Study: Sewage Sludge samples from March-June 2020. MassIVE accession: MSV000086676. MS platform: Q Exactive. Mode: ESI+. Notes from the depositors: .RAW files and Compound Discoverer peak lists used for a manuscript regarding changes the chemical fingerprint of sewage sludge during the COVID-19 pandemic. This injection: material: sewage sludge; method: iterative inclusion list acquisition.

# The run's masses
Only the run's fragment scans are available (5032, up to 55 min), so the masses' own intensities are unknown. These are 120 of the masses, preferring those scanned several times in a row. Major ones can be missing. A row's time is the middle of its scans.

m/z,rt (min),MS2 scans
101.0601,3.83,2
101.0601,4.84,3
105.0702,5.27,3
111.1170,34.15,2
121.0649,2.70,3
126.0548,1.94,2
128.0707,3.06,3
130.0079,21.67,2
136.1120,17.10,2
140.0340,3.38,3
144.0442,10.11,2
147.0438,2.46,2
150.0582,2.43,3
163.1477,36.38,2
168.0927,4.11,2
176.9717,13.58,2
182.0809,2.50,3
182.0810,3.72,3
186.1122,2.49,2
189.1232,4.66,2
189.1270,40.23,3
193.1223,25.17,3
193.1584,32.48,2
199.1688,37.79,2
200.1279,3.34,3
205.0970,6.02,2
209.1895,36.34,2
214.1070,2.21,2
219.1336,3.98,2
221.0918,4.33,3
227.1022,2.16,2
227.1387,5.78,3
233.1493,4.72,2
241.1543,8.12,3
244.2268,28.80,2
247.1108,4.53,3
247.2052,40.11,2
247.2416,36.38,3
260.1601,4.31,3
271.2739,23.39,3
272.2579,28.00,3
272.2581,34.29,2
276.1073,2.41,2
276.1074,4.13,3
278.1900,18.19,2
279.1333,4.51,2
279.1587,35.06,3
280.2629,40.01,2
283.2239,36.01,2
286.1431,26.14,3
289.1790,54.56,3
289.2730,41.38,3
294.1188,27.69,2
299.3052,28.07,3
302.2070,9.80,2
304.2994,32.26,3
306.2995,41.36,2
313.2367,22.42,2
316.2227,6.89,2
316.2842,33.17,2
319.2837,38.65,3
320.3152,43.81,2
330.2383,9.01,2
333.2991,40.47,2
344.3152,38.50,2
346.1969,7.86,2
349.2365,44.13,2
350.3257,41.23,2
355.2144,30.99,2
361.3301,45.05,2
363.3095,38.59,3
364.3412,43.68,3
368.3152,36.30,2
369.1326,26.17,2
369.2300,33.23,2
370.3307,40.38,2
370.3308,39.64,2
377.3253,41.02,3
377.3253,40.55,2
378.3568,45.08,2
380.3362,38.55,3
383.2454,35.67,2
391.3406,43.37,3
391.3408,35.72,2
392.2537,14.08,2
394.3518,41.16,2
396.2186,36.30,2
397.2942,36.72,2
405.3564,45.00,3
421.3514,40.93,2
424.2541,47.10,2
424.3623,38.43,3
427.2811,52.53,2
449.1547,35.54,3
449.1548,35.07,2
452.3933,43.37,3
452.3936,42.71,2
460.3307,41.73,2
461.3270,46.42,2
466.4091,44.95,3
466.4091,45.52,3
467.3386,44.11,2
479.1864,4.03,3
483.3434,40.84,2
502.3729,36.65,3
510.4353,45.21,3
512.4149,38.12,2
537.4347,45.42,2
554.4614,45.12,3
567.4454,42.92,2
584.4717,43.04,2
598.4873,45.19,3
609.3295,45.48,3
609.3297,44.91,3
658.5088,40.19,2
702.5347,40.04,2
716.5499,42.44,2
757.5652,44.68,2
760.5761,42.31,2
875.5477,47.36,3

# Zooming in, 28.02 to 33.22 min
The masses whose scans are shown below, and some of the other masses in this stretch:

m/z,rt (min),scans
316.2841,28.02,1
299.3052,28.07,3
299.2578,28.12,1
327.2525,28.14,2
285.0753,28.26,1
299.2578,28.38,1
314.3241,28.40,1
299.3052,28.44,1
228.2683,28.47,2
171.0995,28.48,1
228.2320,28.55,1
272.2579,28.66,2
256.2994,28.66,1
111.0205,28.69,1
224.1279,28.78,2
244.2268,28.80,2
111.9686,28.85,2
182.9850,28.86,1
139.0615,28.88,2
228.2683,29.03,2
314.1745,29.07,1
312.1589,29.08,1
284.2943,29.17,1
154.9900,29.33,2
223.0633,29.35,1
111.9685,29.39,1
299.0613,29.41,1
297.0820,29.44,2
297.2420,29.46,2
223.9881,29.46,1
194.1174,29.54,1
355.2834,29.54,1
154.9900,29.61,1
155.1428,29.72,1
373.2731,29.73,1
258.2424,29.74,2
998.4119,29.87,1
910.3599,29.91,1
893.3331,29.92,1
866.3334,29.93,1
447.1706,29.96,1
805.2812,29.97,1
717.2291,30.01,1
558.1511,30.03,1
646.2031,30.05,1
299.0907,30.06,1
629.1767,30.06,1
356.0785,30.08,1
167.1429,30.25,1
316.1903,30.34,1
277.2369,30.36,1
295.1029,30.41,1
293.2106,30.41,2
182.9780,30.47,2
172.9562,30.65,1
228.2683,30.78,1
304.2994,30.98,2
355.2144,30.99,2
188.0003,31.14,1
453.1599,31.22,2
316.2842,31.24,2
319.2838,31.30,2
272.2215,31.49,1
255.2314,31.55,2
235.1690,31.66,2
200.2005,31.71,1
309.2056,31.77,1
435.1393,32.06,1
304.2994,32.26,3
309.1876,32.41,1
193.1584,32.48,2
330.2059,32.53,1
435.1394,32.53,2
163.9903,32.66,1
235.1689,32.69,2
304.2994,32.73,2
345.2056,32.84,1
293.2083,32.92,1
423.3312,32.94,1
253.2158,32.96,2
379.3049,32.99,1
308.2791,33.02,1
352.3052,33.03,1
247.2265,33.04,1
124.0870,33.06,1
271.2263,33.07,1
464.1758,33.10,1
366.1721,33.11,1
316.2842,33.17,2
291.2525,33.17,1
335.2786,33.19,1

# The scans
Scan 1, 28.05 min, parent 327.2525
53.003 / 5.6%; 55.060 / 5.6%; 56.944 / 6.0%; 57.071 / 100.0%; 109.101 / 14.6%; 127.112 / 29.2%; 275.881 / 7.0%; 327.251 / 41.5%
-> Best ion formula, uncertain: C19H35O4+.
Peak assignments:
- m/z 53.003 C3HO+
- m/z 57.071 C4H9+
- m/z 109.101 C8H13+
- m/z 127.112 C8H15O+
- m/z 327.251 C19H35O4+ (precursor)

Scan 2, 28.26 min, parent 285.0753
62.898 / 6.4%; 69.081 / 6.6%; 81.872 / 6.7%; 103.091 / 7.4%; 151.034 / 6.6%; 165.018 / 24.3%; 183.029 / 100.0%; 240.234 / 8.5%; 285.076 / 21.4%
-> Best ion formula, uncertain: C16H13O5+. (p = 0.84).
Peak assignments:
- m/z 165.018 C8H5O4+
- m/z 183.029 C8H7O5+
- m/z 285.076 C16H13O5+ (precursor)

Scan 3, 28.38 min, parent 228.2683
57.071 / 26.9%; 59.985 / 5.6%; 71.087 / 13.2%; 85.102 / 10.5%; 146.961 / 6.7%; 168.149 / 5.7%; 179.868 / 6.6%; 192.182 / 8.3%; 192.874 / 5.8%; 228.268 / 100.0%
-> Composition C15H34N+; not identified further. (p = 0.98). Likely class: Organonitrogen compounds. This scan alone may not settle the call.
Peak assignments:
- m/z 57.071 C4H9+
- m/z 71.087 C5H11+
- m/z 85.102 C6H13+
- m/z 228.268 C15H34N+ (precursor)

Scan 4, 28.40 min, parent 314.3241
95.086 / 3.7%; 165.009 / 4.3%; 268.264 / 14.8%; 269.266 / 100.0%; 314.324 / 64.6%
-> Composition C19H41N2O+; not identified further. What was isolated is the M+1 isotope of that ion.

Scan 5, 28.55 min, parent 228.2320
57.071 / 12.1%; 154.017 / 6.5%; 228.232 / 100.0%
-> Composition C14H30NO+; not identified further. This scan alone may not settle the call. (p = 0.95).
Peak assignments:
- m/z 57.071 C4H9+
- m/z 228.232 C14H30NO+ (precursor)

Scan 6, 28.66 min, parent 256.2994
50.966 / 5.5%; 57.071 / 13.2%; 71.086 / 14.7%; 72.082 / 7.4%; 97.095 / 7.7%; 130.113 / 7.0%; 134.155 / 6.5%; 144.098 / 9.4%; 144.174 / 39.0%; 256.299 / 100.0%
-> Best ion formula, uncertain: C17H38N+. This spectrum alone may not be enough to confirm it.

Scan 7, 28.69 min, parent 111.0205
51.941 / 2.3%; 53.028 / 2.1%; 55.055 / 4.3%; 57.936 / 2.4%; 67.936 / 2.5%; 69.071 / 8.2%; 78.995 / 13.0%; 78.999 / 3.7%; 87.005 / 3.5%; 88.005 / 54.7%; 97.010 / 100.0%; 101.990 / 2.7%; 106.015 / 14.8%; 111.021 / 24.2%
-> Mass differences fit CH4O to 78.995. No confident formula. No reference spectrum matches.

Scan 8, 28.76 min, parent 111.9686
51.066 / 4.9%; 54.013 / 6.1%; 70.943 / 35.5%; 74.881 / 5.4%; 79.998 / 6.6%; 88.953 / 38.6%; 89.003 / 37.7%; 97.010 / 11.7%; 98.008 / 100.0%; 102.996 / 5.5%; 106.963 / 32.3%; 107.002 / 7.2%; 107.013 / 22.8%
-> Likely inorganic or metal-containing ion. This scan alone may not settle the call. (p = 0.62)

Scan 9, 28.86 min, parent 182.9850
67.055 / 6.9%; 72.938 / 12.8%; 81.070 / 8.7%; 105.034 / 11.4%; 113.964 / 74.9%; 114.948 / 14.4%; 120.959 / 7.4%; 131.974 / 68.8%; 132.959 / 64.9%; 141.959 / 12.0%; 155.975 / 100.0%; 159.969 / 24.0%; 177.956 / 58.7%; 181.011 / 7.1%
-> Likely inorganic or metal-containing ion. (p = 0.80)

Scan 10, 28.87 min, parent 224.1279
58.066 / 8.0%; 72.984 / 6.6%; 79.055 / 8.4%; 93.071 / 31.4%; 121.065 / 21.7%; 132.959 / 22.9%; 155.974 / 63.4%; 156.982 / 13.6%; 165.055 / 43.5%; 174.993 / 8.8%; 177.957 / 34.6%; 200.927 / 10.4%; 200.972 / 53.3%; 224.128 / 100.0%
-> Best ion formula, uncertain: C12H18NO3+. Much of the strong signal is not assigned to this ion.

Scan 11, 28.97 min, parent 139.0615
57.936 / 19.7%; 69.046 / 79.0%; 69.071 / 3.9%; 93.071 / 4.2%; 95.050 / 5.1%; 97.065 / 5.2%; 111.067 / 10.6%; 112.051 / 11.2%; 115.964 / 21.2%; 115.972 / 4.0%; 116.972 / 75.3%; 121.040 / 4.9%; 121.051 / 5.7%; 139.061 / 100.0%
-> Mass differences fit HCN to 112.051, CO to 111.067. By mass alone: 121.051 C5H5N4+, 112.051 C4H6N3O+, 111.067 C4H7N4+, 97.065 C6H9O+, 95.050 C6H7O+. No confident formula. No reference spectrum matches.

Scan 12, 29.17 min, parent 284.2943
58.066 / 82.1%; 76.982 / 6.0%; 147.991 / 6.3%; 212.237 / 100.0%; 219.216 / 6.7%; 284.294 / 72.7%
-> Ion C18H38NO+, likely [M+H]+ of C18H37NO; structure open. (p = 0.78).
Peak assignments:
- m/z 58.066 C3H8N+
- m/z 212.237 C14H30N+ loss of C4H8O
- m/z 284.294 C18H38NO+ (precursor)

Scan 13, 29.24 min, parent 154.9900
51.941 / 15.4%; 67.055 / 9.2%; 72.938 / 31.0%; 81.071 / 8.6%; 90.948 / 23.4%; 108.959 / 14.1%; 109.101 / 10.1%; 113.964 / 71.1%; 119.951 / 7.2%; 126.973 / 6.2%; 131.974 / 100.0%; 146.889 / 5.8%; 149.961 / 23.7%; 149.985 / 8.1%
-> Likely inorganic or metal-containing ion. (p = 0.80)

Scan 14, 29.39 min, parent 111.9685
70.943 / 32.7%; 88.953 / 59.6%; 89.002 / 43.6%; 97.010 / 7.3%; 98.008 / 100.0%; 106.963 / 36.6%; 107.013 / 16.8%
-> Likely inorganic or metal-containing ion. This scan alone may not settle the call. (p = 0.77)

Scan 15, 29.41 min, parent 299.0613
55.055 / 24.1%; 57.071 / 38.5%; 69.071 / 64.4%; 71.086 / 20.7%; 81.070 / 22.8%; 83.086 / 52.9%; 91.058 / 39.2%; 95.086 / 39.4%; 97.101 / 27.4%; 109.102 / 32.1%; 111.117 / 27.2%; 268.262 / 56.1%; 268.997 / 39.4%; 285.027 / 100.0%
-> By mass alone: 97.101 C7H13+, 83.086 C6H11+, 81.070 C6H9+, 71.086 C5H11+. No confident formula. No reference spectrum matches.

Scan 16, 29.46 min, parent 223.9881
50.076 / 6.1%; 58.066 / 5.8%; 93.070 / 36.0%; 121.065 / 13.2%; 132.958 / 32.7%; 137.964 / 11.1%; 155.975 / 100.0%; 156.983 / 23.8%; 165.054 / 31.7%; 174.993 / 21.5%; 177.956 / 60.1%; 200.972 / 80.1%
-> Likely inorganic or metal-containing ion. (p = 0.80)

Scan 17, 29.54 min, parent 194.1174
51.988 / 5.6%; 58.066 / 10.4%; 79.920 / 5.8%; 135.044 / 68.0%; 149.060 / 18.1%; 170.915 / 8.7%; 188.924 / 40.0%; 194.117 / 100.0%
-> Tentatively (4-carboxyphenyl)methyl-trimethylazanium, C[N+](C)(C)Cc1ccc(C(=O)O)cc1 (C11H16NO2, [M]+). (p = 0.66).
Chance of each structure for C11H16NO2 [M]+:
- 0.66 (4-carboxyphenyl)methyl-trimethylazanium, C[N+](C)(C)Cc1ccc(C(=O)O)cc1
- 0.03 (3-carboxyphenyl)methyl-trimethylazanium, C[N+](C)(C)Cc1cccc(C(=O)O)c1
- 0.31 something else
Peak assignments:
- m/z 58.066 C3H8N+
- m/z 135.044 C8H7O2+ loss of C3H9N
- m/z 149.060 C9H9O2+ loss of C2H7N
- m/z 194.117 C11H16NO2+ (precursor)

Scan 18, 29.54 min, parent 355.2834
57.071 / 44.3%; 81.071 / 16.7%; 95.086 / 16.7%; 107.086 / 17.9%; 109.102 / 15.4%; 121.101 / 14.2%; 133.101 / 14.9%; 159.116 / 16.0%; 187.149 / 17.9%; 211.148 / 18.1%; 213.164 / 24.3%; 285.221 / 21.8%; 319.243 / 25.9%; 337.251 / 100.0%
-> Best ion formula, uncertain: C21H39O4+. This scan alone may not settle the call.

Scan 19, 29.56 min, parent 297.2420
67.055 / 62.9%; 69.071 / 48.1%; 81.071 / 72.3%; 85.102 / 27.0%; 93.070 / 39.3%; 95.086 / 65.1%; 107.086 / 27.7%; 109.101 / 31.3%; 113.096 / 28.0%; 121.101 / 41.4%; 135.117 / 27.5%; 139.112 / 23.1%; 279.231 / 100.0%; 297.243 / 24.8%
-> Composition C18H33O3+; not identified further. (p = 1.00).
Peak assignments:
- m/z 67.055 C5H7+
- m/z 69.071 C5H9+
- m/z 81.071 C6H9+
- m/z 85.102 C6H13+
- m/z 93.070 C7H9+
- m/z 95.086 C7H11+
- m/z 107.086 C8H11+
- m/z 109.101 C8H13+
- m/z 113.096 C7H13O+
- m/z 121.101 C9H13+
- m/z 135.117 C10H15+
- m/z 139.112 C9H15O+
- m/z 297.243 C18H33O3+ (precursor)

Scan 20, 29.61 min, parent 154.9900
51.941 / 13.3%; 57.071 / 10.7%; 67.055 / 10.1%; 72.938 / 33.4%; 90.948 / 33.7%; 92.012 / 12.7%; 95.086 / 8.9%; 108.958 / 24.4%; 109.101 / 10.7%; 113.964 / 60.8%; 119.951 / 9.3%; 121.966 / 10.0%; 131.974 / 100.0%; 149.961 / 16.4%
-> Likely inorganic or metal-containing ion. (p = 0.80)

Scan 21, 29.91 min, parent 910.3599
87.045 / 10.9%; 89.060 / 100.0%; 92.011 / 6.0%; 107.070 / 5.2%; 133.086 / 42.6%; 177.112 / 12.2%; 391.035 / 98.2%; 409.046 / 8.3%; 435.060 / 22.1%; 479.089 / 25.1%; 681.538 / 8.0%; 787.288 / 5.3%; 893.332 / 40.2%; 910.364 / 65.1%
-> By mass alone: 107.070 C4H11O3+, 89.060 C4H9O2+, 87.045 C4H7O2+. Commonly read as 89.060 (polyethylene glycol unit), though other structures fit. No confident formula. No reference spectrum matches.

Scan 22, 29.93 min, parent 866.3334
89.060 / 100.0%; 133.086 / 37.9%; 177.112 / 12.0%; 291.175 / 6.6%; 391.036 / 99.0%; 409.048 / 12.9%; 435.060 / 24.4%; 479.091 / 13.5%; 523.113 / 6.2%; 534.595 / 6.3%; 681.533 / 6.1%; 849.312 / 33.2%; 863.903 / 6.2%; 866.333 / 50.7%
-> Mass differences fit NH3 to 849.312. By mass alone: 133.086 C6H13O3+, 89.060 C4H9O2+. Commonly read as 133.086 (polyethylene glycol unit), 89.060 (polyethylene glycol unit), though other structures fit. No confident formula. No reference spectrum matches.

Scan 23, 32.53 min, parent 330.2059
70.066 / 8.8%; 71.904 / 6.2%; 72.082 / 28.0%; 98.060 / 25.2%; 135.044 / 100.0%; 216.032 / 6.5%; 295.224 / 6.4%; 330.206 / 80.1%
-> Tentatively Piperamide-C9:1, O=C(CCCCCCC=Cc1ccc2c(c1)OCO2)N1CCCC1 (C20H27NO3, [M+H]+). (p = 0.63).
Chance of each structure for C20H27NO3 [M+H]+:
- 0.63 Piperamide-C9:1, O=C(CCCCCCC=Cc1ccc2c(c1)OCO2)N1CCCC1
- 0.37 something else
Peak assignments:
- m/z 70.066 C4H8N+
- m/z 72.082 C4H10N+
- m/z 98.060 C5H8NO+
- m/z 135.044 C8H7O2+
- m/z 330.206 C20H28NO3+ (precursor)

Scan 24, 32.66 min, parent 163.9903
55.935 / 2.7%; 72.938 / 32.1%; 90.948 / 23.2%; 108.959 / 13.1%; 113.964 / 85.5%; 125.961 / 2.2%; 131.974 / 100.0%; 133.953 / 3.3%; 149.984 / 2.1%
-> Likely inorganic or metal-containing ion. (p = 0.80)

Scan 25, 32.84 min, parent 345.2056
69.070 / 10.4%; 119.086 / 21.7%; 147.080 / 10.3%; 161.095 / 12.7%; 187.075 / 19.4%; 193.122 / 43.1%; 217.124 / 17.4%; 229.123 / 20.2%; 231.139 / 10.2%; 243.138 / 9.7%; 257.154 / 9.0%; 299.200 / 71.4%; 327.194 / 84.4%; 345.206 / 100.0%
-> Tentatively 11-Nor-9-carboxy-.DELTA.9-THC, CCCCCc1cc(O)c2c(c1)OC(C)(C)C1CCC(C(=O)O)=CC21 (C21H28O4, [M+H]+). (p = 0.61). Likely class: Benzopyrans.
Chance of each structure for C21H28O4 [M+H]+:
- 0.61 11-Nor-9-carboxy-.DELTA.9-THC, CCCCCc1cc(O)c2c(c1)OC(C)(C)C1CCC(C(=O)O)=CC21
- 0.08 C=C(C)C1CCC(C(=O)O)=CC1c1c(O)cc(CCCCC)cc1O
- 0.31 something else
Peak assignments:
- m/z 69.070 C5H9+
- m/z 119.086 C9H11+
- m/z 147.080 C10H11O+
- m/z 187.075 C12H11O2+
- m/z 193.122 C12H17O2+
- m/z 217.124 C14H17O2+
- m/z 229.123 C15H17O2+
- m/z 231.139 C15H19O2+
- m/z 243.138 C16H19O2+
- m/z 257.154 C17H21O2+ loss of C4H8O2
- m/z 345.206 C21H29O4+ (precursor)

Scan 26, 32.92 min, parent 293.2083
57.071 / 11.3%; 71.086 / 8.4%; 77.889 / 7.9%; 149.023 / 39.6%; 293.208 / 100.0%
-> Best ion formula, uncertain: C16H30NaO3+. Another ion of the same compound would help confirm this.

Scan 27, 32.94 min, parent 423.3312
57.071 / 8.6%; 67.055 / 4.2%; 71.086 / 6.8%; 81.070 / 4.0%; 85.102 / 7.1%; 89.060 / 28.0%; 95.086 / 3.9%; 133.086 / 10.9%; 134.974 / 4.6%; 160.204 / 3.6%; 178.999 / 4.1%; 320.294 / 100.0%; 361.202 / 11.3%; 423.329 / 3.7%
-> By mass alone: 133.086 C6H13O3+, 89.060 C4H9O2+, 85.102 C6H13+. Commonly read as 89.060 (polyethylene glycol unit), though other structures fit. No confident formula. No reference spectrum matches.

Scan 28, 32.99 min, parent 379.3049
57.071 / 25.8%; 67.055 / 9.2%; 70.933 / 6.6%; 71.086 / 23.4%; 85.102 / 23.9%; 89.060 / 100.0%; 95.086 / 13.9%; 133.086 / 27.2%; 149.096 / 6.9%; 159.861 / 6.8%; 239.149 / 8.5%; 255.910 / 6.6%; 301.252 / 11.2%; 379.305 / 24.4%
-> Tentatively 2-[2-[2-[2-(2-decoxyethoxy)ethoxy]ethoxy]ethoxy]ethanol, CCCCCCCCCCOCCOCCOCCOCCOCCO or a related isomer (C20H42O6, [M+H]+). (p = 0.59).
Peak assignments:
- m/z 57.071 C4H9+
- m/z 67.055 C5H7+
- m/z 71.086 C5H11+
- m/z 85.102 C6H13+
- m/z 89.060 C4H9O2+
- m/z 95.086 C7H11+
- m/z 133.086 C6H13O3+
- m/z 149.096 C10H13O+
- m/z 239.149 C10H23O6+
- m/z 379.305 C20H43O6+ (precursor)

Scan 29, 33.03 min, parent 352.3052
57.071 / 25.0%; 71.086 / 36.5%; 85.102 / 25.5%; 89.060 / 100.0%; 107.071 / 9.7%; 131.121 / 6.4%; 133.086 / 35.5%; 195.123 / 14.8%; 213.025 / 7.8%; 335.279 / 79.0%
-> Tentatively 2-[2-[2-(2-decoxyethoxy)ethoxy]ethoxy]ethanol, CCCCCCCCCCOCCOCCOCCOCCO or a related isomer (C18H38O5, [M+NH4]+). (p = 0.60). Likely class: Organooxygen compounds.
Peak assignments:
- m/z 57.071 C4H9+
- m/z 71.086 C5H11+
- m/z 85.102 C6H13+
- m/z 107.071 C4H11O3+
- m/z 195.123 C8H19O5+

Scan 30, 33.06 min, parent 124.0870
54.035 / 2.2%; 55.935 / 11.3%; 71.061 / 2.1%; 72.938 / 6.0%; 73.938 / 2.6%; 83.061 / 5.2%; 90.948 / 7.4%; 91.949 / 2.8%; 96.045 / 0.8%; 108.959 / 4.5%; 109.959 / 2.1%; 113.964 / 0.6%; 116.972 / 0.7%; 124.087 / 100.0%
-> Likely inorganic or metal-containing ion. (p = 0.80)

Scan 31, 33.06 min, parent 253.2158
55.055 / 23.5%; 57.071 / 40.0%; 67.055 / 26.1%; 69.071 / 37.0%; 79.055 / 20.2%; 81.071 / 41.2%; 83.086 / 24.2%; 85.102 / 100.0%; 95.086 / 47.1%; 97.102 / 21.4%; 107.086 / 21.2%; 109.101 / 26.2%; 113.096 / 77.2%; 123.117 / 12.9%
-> Tentatively 10-keto palmitic acid, CCCCCCC(=O)CCCCCCCCC(=O)O (C16H30O3, [M+H-H2O]+). (p = 0.58). Likely class: Fatty Acyls.
Chance of each structure for C16H30O3 [M+H-H2O]+:
- 0.58 10-keto palmitic acid, CCCCCCC(=O)CCCCCCCCC(=O)O
- 0.42 something else
Peak assignments:
- m/z 55.055 C4H7+
- m/z 57.071 C4H9+
- m/z 67.055 C5H7+
- m/z 69.071 C5H9+
- m/z 79.055 C6H7+
- m/z 81.071 C6H9+
- m/z 83.086 C6H11+
- m/z 85.102 C6H13+
- m/z 95.086 C7H11+
- m/z 97.102 C7H13+
- m/z 107.086 C8H11+
- m/z 109.101 C8H13+
- m/z 113.096 C7H13O+
- m/z 123.117 C9H15+

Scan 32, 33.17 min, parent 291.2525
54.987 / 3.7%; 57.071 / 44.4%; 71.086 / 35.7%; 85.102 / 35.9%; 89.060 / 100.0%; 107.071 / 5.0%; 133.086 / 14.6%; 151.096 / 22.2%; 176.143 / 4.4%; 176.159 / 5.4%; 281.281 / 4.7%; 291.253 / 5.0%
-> Tentatively 2-[2-(2-decoxyethoxy)ethoxy]ethanol, CCCCCCCCCCOCCOCCOCCO or a related isomer (C16H34O4, [M+H]+). (p = 0.53). Likely class: Organooxygen compounds.
Peak assignments:
- m/z 57.071 C4H9+
- m/z 71.086 C5H11+
- m/z 85.102 C6H13+
- m/z 107.071 C4H11O3+
- m/z 151.096 C6H15O4+
- m/z 291.253 C16H35O4+ (precursor)

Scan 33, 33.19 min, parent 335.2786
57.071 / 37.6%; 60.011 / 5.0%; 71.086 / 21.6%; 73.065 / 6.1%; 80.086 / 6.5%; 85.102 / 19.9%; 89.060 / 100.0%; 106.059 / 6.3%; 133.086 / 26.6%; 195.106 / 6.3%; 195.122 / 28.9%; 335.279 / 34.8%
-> Tentatively 2-[2-[2-(2-decoxyethoxy)ethoxy]ethoxy]ethanol, CCCCCCCCCCOCCOCCOCCOCCO or a related isomer (C18H38O5, [M+H]+). (p = 0.69). Likely class: Organooxygen compounds.
Peak assignments:
- m/z 57.071 C4H9+
- m/z 71.086 C5H11+
- m/z 73.065 C4H9O+
- m/z 85.102 C6H13+
- m/z 335.279 C18H39O5+ (precursor)

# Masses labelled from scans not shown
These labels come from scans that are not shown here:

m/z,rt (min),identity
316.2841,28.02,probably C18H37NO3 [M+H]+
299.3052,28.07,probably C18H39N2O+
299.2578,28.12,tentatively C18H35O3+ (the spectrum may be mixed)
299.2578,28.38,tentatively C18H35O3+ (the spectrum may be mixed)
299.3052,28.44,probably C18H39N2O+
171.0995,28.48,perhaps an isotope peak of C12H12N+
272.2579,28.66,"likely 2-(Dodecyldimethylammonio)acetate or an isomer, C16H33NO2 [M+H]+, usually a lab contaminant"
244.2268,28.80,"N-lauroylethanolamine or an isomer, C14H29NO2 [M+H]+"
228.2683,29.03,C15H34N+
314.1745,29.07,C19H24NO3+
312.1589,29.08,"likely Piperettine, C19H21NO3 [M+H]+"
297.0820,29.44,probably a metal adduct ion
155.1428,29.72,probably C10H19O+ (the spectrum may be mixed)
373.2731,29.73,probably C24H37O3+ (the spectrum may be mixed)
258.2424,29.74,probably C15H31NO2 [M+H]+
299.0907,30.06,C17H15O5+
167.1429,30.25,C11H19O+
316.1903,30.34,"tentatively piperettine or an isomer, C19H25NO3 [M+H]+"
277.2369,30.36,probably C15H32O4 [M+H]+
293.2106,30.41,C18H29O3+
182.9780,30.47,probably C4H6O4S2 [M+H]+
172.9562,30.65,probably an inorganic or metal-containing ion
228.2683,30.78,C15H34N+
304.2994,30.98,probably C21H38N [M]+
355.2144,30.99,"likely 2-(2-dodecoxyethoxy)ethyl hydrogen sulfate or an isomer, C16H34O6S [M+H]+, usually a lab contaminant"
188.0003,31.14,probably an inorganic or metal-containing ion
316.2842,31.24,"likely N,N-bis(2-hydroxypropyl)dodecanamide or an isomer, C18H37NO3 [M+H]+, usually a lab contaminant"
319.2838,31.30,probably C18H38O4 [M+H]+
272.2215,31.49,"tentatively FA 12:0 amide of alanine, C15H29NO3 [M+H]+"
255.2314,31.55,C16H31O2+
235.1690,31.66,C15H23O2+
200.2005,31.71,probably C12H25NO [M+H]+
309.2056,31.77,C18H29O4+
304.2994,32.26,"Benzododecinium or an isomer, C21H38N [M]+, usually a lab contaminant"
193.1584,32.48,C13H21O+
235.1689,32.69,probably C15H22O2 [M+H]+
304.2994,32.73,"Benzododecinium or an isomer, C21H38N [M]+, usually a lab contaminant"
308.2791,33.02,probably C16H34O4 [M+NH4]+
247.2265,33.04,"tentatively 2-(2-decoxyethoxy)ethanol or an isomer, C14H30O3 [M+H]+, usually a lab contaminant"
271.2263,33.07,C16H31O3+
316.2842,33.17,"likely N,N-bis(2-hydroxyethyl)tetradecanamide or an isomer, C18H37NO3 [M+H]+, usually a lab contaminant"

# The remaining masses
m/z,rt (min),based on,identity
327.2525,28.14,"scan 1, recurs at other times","tentatively C19H35O4+ (perhaps background, or a peak's tail)"
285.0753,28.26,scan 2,tentatively C16H13O5+
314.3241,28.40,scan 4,perhaps an isotope peak of C19H41N2O+
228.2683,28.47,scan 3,probably C15H34N+
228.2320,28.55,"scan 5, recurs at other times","probably C14H30NO+ (perhaps background, or a peak's tail)"
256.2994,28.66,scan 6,tentatively C17H38N+
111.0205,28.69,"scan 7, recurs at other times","unassigned (perhaps background, or a peak's tail)"
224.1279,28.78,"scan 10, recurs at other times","tentatively C12H18NO3+ (the spectrum may be mixed) (perhaps background, or a peak's tail)"
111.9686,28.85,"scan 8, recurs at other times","probably an inorganic or metal-containing ion (perhaps background, or a peak's tail)"
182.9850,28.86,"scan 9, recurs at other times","probably an inorganic or metal-containing ion (perhaps background, or a peak's tail)"
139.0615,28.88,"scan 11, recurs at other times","unassigned (perhaps background, or a peak's tail)"
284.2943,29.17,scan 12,probably C18H37NO [M+H]+
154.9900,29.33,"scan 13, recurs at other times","probably an inorganic or metal-containing ion (perhaps background, or a peak's tail)"
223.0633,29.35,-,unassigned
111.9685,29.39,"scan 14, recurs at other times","probably an inorganic or metal-containing ion (perhaps background, or a peak's tail)"
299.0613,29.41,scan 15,unassigned
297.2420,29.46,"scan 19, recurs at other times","C18H33O3+ (perhaps background, or a peak's tail)"
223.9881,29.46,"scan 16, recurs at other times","probably an inorganic or metal-containing ion (perhaps background, or a peak's tail)"
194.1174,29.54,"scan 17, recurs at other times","tentatively (4-carboxyphenyl)methyl-trimethylazanium, C11H16NO2 [M]+, usually a lab contaminant (perhaps background, or a peak's tail)"
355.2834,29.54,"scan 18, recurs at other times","tentatively C21H39O4+ (perhaps background, or a peak's tail)"
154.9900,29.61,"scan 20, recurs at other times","probably an inorganic or metal-containing ion (perhaps background, or a peak's tail)"
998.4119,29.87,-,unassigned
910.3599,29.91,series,"likely an ethoxylated polymer, in a series with steps of C2H4O"
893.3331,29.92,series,"likely an ethoxylated polymer, in a series with steps of C2H4O"
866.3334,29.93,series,"likely an ethoxylated polymer, in a series with steps of C2H4O"
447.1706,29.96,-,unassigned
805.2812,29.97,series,"likely an ethoxylated polymer, in a series with steps of C2H4O"
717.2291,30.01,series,"likely an ethoxylated polymer, in a series with steps of C2H4O"
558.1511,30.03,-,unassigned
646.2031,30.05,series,"likely an ethoxylated polymer, in a series with steps of C2H4O"
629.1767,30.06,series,"likely an ethoxylated polymer, in a series with steps of C2H4O"
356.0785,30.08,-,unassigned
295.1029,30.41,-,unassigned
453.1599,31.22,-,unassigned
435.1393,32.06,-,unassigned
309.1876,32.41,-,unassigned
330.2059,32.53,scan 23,"tentatively Piperamide-C9:1, C20H27NO3 [M+H]+"
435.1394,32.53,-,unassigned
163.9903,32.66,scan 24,probably an inorganic or metal-containing ion
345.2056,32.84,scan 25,"tentatively 11-Nor-9-carboxy-.DELTA.9-THC, C21H28O4 [M+H]+"
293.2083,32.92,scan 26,tentatively C16H30NaO3+
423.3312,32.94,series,"likely an ethoxylated polymer, in a series with steps of C2H4O"
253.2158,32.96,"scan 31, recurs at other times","tentatively 10-keto palmitic acid, C16H30O3 [M+H-H2O]+ (perhaps background, or a peak's tail)"
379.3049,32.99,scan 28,"tentatively 2-[2-[2-[2-(2-decoxyethoxy)ethoxy]ethoxy]ethoxy]ethanol or an isomer, C20H42O6 [M+H]+, usually a lab contaminant"
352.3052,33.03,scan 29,"tentatively 2-[2-[2-(2-decoxyethoxy)ethoxy]ethoxy]ethanol or an isomer, C18H38O5 [M+NH4]+, usually a lab contaminant"
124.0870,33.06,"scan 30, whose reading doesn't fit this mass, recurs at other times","unassigned (perhaps background, or a peak's tail)"
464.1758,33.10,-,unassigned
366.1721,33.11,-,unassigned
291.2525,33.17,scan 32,"tentatively 2-[2-(2-decoxyethoxy)ethoxy]ethanol or an isomer, C16H34O4 [M+H]+, usually a lab contaminant"
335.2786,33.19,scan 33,"tentatively 2-[2-[2-(2-decoxyethoxy)ethoxy]ethoxy]ethanol or an isomer, C18H38O5 [M+H]+, usually a lab contaminant"